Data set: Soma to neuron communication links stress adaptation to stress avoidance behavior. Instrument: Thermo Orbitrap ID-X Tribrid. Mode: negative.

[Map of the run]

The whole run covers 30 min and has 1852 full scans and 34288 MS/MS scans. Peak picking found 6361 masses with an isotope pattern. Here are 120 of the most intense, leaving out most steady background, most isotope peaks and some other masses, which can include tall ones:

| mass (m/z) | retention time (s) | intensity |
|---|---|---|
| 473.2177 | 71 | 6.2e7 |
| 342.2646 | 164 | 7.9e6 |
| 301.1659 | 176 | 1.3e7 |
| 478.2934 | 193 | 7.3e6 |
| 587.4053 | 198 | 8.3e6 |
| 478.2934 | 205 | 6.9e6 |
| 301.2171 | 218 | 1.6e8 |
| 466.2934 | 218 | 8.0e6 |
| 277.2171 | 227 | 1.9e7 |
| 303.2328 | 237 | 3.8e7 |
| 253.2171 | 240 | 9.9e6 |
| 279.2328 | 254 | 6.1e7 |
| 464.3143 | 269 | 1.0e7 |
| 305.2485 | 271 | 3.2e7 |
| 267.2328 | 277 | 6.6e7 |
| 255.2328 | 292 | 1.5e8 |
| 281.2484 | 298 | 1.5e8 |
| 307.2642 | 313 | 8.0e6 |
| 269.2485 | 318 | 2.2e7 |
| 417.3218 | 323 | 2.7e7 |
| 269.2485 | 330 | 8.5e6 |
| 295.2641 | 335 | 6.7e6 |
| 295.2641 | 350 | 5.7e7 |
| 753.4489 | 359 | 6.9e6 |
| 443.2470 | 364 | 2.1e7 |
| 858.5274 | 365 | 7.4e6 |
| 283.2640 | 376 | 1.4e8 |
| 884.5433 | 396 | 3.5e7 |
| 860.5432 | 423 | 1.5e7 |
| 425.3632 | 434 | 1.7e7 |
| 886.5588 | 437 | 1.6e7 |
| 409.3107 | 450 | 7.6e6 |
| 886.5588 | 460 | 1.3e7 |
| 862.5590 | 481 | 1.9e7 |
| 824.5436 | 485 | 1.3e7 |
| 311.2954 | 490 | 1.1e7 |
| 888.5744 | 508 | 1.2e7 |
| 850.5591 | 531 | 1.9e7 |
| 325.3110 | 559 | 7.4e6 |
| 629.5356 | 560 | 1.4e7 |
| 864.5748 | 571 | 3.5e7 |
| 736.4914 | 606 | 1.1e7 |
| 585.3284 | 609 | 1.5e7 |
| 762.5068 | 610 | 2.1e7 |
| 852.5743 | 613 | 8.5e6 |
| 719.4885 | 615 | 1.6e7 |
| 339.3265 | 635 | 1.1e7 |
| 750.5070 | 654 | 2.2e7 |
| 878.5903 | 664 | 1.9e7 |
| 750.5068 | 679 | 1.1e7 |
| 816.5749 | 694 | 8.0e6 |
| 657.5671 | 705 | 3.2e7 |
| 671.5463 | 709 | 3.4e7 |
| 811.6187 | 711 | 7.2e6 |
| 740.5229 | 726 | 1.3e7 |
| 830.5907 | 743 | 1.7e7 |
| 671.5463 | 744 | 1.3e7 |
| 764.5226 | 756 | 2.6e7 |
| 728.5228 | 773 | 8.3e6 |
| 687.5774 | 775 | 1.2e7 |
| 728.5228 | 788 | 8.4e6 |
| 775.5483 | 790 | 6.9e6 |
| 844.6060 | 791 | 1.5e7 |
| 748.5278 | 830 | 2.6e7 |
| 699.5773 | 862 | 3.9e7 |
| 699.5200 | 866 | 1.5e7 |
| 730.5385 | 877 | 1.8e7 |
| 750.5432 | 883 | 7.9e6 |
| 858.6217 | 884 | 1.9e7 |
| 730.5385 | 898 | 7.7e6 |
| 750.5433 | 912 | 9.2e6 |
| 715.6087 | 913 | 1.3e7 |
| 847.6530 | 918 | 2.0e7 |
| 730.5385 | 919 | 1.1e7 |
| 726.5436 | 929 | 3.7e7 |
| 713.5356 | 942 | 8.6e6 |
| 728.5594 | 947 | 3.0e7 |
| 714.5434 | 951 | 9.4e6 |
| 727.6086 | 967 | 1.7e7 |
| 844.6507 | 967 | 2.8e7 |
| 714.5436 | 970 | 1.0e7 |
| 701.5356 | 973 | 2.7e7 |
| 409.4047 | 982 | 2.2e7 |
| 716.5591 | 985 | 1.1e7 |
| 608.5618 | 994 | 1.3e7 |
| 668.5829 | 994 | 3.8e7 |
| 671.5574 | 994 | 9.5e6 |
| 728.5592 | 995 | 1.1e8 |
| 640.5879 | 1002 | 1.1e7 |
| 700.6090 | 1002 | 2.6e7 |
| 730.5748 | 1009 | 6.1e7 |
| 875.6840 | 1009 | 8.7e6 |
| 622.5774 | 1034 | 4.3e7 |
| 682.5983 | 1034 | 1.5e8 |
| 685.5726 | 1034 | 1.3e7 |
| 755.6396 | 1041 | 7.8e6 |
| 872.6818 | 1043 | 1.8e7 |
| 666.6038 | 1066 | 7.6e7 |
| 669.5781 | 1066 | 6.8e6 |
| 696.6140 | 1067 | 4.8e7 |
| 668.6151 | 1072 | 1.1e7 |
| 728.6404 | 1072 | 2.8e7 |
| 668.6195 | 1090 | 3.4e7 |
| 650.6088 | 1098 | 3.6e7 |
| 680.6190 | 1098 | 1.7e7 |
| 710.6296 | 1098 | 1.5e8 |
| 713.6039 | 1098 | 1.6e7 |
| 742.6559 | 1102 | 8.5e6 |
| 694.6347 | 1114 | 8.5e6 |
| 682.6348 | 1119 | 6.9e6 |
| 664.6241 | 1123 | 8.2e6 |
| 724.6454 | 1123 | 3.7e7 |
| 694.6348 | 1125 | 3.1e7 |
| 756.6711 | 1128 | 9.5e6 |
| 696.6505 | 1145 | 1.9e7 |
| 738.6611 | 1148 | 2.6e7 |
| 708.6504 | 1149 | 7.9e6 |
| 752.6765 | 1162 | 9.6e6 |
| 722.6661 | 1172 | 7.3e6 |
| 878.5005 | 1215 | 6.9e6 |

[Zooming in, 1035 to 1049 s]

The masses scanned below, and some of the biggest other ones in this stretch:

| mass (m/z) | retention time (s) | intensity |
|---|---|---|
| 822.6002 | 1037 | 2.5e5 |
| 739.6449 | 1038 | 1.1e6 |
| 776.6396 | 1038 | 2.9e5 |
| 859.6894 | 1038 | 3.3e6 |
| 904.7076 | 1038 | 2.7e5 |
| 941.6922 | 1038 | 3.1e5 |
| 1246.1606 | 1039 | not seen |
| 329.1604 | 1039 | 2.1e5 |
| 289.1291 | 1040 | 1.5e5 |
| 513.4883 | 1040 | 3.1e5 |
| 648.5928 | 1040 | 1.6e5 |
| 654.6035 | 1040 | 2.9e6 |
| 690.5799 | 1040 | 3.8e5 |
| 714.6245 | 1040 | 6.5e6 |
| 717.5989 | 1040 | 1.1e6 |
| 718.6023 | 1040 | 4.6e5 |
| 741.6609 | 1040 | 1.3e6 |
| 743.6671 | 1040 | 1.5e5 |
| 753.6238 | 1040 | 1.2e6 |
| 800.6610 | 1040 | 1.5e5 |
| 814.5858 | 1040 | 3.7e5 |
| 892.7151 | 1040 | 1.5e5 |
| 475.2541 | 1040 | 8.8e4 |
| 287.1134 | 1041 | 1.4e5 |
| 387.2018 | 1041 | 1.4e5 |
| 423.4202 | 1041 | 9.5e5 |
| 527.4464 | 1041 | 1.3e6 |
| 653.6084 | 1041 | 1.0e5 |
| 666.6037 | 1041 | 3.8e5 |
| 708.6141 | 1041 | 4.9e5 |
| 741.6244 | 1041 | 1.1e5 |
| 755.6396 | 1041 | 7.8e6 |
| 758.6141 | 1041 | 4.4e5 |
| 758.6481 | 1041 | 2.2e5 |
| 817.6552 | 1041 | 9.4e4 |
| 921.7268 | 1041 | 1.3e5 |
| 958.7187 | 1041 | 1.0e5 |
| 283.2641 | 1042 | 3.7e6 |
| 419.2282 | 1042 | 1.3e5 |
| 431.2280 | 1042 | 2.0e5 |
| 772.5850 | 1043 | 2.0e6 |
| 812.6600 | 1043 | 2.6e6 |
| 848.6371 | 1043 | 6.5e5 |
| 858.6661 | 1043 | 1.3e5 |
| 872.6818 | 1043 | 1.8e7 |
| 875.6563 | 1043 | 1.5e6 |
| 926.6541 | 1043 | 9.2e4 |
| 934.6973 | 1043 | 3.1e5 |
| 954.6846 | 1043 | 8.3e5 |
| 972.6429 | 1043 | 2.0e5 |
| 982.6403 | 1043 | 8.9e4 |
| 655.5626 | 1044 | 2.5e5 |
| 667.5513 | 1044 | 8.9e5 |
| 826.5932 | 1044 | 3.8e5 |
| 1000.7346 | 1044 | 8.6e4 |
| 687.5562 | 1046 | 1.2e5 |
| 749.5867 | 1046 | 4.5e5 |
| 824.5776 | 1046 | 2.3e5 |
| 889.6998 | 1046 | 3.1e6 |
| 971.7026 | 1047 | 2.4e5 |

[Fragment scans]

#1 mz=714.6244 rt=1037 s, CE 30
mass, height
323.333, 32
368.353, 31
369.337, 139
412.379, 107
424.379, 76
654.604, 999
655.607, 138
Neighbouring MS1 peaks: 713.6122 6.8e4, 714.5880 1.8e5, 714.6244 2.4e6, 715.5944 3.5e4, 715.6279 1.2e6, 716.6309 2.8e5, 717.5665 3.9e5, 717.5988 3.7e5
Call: The ion is C42H84NO7-. (p = 1.00).
Peak formulas, by exact mass:
- 369.337 C23H45O3-
- 412.379 C25H50NO3-
- 424.379 C26H50NO3-
- 654.604 C40H80NO5- (C2H4O2 lost)

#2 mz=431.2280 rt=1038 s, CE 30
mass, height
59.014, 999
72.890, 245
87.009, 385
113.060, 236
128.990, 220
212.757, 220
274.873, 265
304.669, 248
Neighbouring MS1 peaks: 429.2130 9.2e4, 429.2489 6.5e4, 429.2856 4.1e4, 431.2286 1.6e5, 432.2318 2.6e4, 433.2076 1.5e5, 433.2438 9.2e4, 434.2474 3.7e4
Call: The ion is C21H35O9-. A better scan would help confirm this. (p = 0.95).
Peak formulas, by exact mass:
- 59.014 C2H3O2-
- 87.009 C3H3O3-
- 113.060 C6H9O2-

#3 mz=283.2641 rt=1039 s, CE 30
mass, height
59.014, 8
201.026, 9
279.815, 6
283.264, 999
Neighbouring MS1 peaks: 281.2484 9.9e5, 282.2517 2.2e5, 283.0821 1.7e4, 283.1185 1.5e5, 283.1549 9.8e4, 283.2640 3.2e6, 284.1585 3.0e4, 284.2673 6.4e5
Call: Best ion formula, uncertain: C18H35O2-.

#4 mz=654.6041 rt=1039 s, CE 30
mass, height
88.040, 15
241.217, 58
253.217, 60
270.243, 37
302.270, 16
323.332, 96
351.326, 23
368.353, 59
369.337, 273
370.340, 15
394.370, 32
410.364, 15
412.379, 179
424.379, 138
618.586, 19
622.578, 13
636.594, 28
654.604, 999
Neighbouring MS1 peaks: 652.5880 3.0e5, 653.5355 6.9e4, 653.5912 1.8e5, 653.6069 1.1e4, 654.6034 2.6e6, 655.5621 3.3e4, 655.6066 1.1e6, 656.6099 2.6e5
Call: Comes out with scan 1, and the two masses fit one molecule, C40H81NO5, as [M+CH3COO]- there and [M-H]- here. That would make the ion C40H80NO5-.
Peak formulas, by exact mass:
- 88.040 C3H6NO2-
- 241.217 C15H29O2-
- 253.217 C16H29O2-
- 270.243 C16H32NO2-
- 302.270 C17H36NO3-
- 323.332 C22H43O-
- 351.326 C23H43O2-
- 368.353 C23H46NO2-
- 369.337 C23H45O3-
- 394.370 C25H48NO2-
- 410.364 C25H48NO3-
- 412.379 C25H50NO3-
- 424.379 C26H50NO3-
- 622.578 C39H76NO4- (CH4O lost)
- 636.594 C40H78NO4- (H2O lost)
- 654.604 precursor

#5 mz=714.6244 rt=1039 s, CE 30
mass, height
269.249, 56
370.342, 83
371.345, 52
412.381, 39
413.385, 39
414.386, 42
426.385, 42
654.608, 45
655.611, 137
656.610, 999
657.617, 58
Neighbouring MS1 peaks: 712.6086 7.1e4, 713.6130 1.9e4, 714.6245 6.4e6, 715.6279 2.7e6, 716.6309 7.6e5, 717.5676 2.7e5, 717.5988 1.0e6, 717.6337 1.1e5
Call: Best ion formula, uncertain: C42H84NO7-. Much of the strong signal is not assigned to this ion.

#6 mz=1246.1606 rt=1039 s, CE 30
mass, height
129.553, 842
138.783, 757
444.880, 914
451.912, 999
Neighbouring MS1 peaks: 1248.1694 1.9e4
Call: The ion is C78H153N2O8-. Another ion of the same compound would help confirm this. Much of the strong signal is not assigned to this ion.

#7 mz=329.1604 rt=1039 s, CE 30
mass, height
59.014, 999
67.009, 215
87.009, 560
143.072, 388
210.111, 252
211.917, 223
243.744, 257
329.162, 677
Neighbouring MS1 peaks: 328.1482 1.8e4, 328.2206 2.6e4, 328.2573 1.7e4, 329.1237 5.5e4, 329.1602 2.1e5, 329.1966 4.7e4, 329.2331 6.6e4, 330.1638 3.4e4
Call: Best ion formula, uncertain: C16H25O7-. A better scan would help confirm this. (p = 0.84).
Peak formulas, by exact mass:
- 59.014 C2H3O2-
- 87.009 C3H3O3-
- 143.072 C7H11O3-
- 329.162 precursor

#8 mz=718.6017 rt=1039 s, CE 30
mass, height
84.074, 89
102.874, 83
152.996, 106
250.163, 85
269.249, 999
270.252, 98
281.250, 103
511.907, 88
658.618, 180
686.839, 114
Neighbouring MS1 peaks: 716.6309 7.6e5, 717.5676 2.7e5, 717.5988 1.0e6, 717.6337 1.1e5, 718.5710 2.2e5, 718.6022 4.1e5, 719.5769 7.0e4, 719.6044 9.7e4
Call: Tentative formulas, best first: C41H84NO6S- 0.12.

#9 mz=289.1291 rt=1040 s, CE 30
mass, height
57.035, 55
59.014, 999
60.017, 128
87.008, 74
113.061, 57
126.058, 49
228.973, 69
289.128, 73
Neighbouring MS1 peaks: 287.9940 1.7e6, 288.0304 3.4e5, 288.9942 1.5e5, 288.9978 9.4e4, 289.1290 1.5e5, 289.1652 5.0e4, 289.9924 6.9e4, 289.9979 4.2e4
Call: Best ion formula, uncertain: C13H21O7-. (p = 0.80) The spectrum may be mixed.
Peak formulas, by exact mass:
- 57.035 C3H5O-
- 59.014 C2H3O2-
- 87.008 C3H3O3-
- 113.061 C6H9O2-
- 289.128 precursor

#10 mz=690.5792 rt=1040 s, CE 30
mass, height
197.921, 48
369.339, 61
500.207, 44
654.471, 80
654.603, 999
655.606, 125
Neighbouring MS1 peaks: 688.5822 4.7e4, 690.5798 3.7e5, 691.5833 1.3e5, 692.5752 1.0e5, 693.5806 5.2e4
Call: Appears at about the same time as scan 1, and the two masses fit one molecule, C40H81NO5, as [M+CH3COO]- there and [M+Cl]- here. Lipid Cer 40:0;O4 (C40H81NO5, [M+Cl]-); chains and positions are not fixed. (p = 0.92).
Peak formulas, by exact mass:
- 654.603 C40H80NO5- (HCl lost)

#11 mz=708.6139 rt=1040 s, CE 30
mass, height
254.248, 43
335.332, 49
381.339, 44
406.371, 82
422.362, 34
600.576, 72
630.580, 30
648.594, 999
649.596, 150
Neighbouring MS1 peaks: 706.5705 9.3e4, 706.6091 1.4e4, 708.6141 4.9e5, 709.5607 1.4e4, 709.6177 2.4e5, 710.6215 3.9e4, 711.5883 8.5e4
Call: Lipid Cer 41:2;O3 (C41H79NO4, [M+CH3COO]-); chains and positions are not fixed. (p = 0.95).
Peak formulas, by exact mass:
- 254.248 C16H32NO-
- 335.332 C23H43O-
- 648.594 C41H78NO4- (C2H4O2 lost)

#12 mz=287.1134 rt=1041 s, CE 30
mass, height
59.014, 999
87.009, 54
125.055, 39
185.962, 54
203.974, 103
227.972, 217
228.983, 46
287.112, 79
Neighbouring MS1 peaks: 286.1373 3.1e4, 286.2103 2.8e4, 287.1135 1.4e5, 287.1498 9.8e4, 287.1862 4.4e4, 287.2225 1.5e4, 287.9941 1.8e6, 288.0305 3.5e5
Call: Best ion formula, uncertain: C13H19O7-. (p = 0.56) The spectrum may be mixed.
Peak formulas, by exact mass:
- 59.014 C2H3O2-
- 87.009 C3H3O3-
- 287.112 precursor

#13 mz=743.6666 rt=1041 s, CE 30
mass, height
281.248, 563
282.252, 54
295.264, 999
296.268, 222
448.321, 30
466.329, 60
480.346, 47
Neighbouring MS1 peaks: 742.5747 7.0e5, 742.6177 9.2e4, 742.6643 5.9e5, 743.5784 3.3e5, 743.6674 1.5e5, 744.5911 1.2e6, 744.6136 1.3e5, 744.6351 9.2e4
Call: Tentative formulas, best first: C45H92O5P- 0.38; C47H87N2O4- 0.37. The spectrum may be mixed.

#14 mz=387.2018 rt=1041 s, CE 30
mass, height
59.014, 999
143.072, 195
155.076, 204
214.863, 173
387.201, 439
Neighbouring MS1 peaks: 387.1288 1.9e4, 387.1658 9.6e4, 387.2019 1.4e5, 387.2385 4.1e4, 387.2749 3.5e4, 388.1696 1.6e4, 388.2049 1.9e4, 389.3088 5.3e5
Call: Best ion formula, uncertain: C19H31O8-. (p = 0.85) The spectrum may be mixed.
Peak formulas, by exact mass:
- 59.014 C2H3O2-
- 143.072 C7H11O3-
- 387.201 precursor

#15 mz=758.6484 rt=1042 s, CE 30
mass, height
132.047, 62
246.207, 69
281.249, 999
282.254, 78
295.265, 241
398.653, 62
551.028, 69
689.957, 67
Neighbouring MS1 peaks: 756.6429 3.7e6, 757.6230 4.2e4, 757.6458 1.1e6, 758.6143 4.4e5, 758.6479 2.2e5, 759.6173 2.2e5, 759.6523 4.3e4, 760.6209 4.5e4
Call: Tentative formulas, best first: C44H88NO8- 0.25. The spectrum may be mixed.

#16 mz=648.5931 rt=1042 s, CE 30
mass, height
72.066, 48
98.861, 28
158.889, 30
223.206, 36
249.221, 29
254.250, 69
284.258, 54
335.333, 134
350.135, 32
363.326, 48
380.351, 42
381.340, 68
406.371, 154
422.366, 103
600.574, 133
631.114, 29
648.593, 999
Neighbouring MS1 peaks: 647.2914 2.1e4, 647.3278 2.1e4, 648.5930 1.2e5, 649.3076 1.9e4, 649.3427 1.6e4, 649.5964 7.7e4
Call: Appears at about the same time as scan 11, and the two masses fit one molecule, C41H79NO4, as [M+CH3COO]- there and [M-H]- here. The ion is then C41H78NO4-.

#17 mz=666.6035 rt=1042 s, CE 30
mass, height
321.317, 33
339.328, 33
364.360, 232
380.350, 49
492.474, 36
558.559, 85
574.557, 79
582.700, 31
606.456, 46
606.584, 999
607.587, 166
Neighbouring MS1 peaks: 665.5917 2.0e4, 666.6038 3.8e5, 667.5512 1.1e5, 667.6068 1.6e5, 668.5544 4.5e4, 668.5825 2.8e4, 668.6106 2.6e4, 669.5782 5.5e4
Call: Ion C41H80NO5-, likely [M+CH3COO]- of C39H77NO3; structure open. (p = 0.95). Likely class: Sphingolipids.
Peak formulas, by exact mass:
- 574.557 C38H72NO2- (C3H8O3 lost)
- 606.584 C39H76NO3- (C2H4O2 lost)

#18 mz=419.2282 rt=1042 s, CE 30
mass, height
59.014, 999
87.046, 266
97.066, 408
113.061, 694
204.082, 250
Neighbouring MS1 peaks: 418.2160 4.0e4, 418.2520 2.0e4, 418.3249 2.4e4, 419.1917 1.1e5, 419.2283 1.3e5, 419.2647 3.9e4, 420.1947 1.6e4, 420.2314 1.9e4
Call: The ion is C20H35O9-. A better scan would help confirm this. (p = 0.92) The spectrum may be mixed.
Peak formulas, by exact mass:
- 59.014 C2H3O2-
- 87.046 C4H7O2-
- 97.066 C6H9O-
- 113.061 C6H9O2-

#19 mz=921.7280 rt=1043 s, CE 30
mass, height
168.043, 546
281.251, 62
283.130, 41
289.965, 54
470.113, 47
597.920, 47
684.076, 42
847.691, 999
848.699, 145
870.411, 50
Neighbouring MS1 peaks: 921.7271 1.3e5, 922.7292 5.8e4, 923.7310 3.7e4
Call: A weak lead: SM 43:0;O4, C48H99N2O8P, [M+CH3COO]-. (p = 0.64).
Peak formulas, by exact mass:
- 168.043 C4H11NO4P-
- 283.130 C13H19N2O5-
- 847.691 C47H96N2O8P- (C3H6O2 lost)

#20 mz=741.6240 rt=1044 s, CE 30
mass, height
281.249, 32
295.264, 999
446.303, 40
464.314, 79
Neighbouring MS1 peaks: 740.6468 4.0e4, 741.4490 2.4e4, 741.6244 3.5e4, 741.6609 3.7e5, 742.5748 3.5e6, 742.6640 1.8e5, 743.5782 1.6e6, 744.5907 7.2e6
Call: Best ion formula, uncertain: C44H85O8-. Another ion of the same compound would help confirm this. (p = 0.58) The spectrum may be mixed.
Peak formulas, by exact mass:
- 295.264 C19H35O2-

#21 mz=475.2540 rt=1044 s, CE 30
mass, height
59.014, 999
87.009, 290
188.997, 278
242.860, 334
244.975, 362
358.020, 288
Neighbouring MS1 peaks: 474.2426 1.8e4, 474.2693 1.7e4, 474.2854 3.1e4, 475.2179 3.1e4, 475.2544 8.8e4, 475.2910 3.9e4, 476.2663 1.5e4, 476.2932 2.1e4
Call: Best ion formula, uncertain: C23H39O10-. A better scan would help confirm this. (p = 0.69).
Peak formulas, by exact mass:
- 59.014 C2H3O2-
- 87.009 C3H3O3-

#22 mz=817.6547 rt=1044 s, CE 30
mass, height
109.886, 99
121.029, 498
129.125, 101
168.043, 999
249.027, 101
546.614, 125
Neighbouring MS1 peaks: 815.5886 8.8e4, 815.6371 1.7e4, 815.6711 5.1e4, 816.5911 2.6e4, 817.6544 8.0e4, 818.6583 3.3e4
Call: Best ion formula, uncertain: C50H89O8-. A better scan would help confirm this. (p = 0.70).
Peak formulas, by exact mass:
- 121.029 C7H5O2-
- 168.043 C8H8O4-•

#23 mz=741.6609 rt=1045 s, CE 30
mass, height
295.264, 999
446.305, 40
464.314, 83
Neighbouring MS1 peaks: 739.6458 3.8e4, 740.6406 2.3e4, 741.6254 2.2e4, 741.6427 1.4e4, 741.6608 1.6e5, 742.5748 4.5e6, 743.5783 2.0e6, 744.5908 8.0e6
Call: Tentative formulas, best first: C45H89O7- 0.79.

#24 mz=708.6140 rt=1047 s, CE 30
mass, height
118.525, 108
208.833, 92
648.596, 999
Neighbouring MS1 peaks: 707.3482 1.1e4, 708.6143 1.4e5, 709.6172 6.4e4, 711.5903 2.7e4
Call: The ion is C43H82NO6-. A better scan would help confirm this.

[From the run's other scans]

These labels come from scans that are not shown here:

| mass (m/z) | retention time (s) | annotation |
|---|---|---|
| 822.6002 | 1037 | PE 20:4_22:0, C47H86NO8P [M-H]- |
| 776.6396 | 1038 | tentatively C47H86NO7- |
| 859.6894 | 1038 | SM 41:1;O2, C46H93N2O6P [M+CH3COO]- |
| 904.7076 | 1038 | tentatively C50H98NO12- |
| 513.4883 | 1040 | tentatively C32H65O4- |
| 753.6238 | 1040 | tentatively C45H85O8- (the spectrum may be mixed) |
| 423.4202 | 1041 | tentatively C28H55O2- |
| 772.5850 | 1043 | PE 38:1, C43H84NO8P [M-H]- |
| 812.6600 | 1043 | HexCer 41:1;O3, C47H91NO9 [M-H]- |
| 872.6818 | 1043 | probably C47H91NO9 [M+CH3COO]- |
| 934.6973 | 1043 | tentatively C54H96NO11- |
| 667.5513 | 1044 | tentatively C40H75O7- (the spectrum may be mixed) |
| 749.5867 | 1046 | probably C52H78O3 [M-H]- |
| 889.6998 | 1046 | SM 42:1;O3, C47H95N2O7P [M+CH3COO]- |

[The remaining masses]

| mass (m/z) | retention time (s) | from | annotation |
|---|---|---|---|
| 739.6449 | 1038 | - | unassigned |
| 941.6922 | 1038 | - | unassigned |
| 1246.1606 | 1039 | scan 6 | probably C78H153N2O8- (the spectrum may be mixed) (not in the survey scan, so doubtful) |
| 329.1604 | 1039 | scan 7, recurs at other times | tentatively C16H25O7- (perhaps background, or a peak's tail) |
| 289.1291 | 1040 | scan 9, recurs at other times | tentatively C13H21O7- (the spectrum may be mixed) (perhaps background, or a peak's tail) |
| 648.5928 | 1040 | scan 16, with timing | probably [M-H]- of the molecule that gives 708.6141 (Cer 41:2;O3) |
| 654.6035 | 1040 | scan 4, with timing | probably [M-H]- of the molecule that gives 690.5799 (Cer 40:0;O4) |
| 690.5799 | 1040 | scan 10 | Cer 40:0;O4, C40H81NO5 [M+Cl]- |
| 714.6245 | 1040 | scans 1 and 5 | C42H84NO7- |
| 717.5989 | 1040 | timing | probably [M+NO3]- of the molecule that gives 690.5799 (Cer 40:0;O4) |
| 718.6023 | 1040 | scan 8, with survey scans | probably an isotope peak of 717.5989 |
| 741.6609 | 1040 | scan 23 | unassigned |
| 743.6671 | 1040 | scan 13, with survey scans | probably an isotope peak of 741.6609 |
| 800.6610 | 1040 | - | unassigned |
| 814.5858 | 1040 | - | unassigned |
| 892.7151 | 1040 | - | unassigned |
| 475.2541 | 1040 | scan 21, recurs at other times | tentatively C23H39O10- (perhaps background, or a peak's tail) |
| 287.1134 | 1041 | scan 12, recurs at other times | tentatively C13H19O7- (the spectrum may be mixed) (perhaps background, or a peak's tail) |
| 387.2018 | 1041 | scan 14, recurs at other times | tentatively C19H31O8- (the spectrum may be mixed) (perhaps background, or a peak's tail) |
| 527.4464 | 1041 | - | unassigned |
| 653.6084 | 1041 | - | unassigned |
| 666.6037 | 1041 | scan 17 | probably C39H77NO3 [M+CH3COO]- |
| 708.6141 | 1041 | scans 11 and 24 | Cer 41:2;O3, C41H79NO4 [M+CH3COO]- |
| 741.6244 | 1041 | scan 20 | tentatively C44H85O8- (the spectrum may be mixed) |
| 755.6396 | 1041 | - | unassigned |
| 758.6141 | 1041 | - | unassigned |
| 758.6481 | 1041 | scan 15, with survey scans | probably an isotope peak of 755.6396 |
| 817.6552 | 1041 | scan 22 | tentatively C50H89O8- |
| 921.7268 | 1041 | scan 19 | tentatively SM 43:0;O4, C48H99N2O8P [M+CH3COO]- |
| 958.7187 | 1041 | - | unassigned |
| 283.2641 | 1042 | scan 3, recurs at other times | tentatively C18H35O2- (perhaps background, or a peak's tail) |
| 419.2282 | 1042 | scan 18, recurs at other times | probably C20H35O9- (the spectrum may be mixed) (perhaps background, or a peak's tail) |
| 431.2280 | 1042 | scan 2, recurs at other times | probably C21H35O9- (perhaps background, or a peak's tail) |
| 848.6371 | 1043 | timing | probably [M+Cl]- of the molecule that gives 812.6600 (HexCer 41:1;O3) |
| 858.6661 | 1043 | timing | probably [M+HCOO]- of the molecule that gives 812.6600 (HexCer 41:1;O3) |
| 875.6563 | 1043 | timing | probably [M+NO3]- of the molecule that gives 812.6600 (HexCer 41:1;O3) |
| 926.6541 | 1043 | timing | probably [M+CF3COO]- of the molecule that gives 812.6600 (HexCer 41:1;O3) |
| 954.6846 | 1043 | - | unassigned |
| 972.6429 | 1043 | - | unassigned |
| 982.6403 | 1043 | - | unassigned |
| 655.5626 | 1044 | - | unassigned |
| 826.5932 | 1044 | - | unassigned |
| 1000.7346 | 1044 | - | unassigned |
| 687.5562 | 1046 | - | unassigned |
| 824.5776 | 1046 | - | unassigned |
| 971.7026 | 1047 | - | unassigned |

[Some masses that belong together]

- At 1040 s, 3 masses probably come from one molecule, Cer 40:0;O4 (C40H81NO5): 690.5799 [M+Cl]-, 654.6035 [M-H]- and 717.5989 [M+NO3]-.
- At 1041 s, 2 masses probably come from one molecule, Cer 41:2;O3 (C41H79NO4): 708.6141 [M+CH3COO]- and 648.5928 [M-H]-.
- At 1043 s, 5 masses probably come from one molecule, HexCer 41:1;O3 (C47H91NO9): 812.6600 [M-H]-, 858.6661 [M+HCOO]-, 848.6371 [M+Cl]-, 875.6563 [M+NO3]- and 926.6541 [M+CF3COO]-.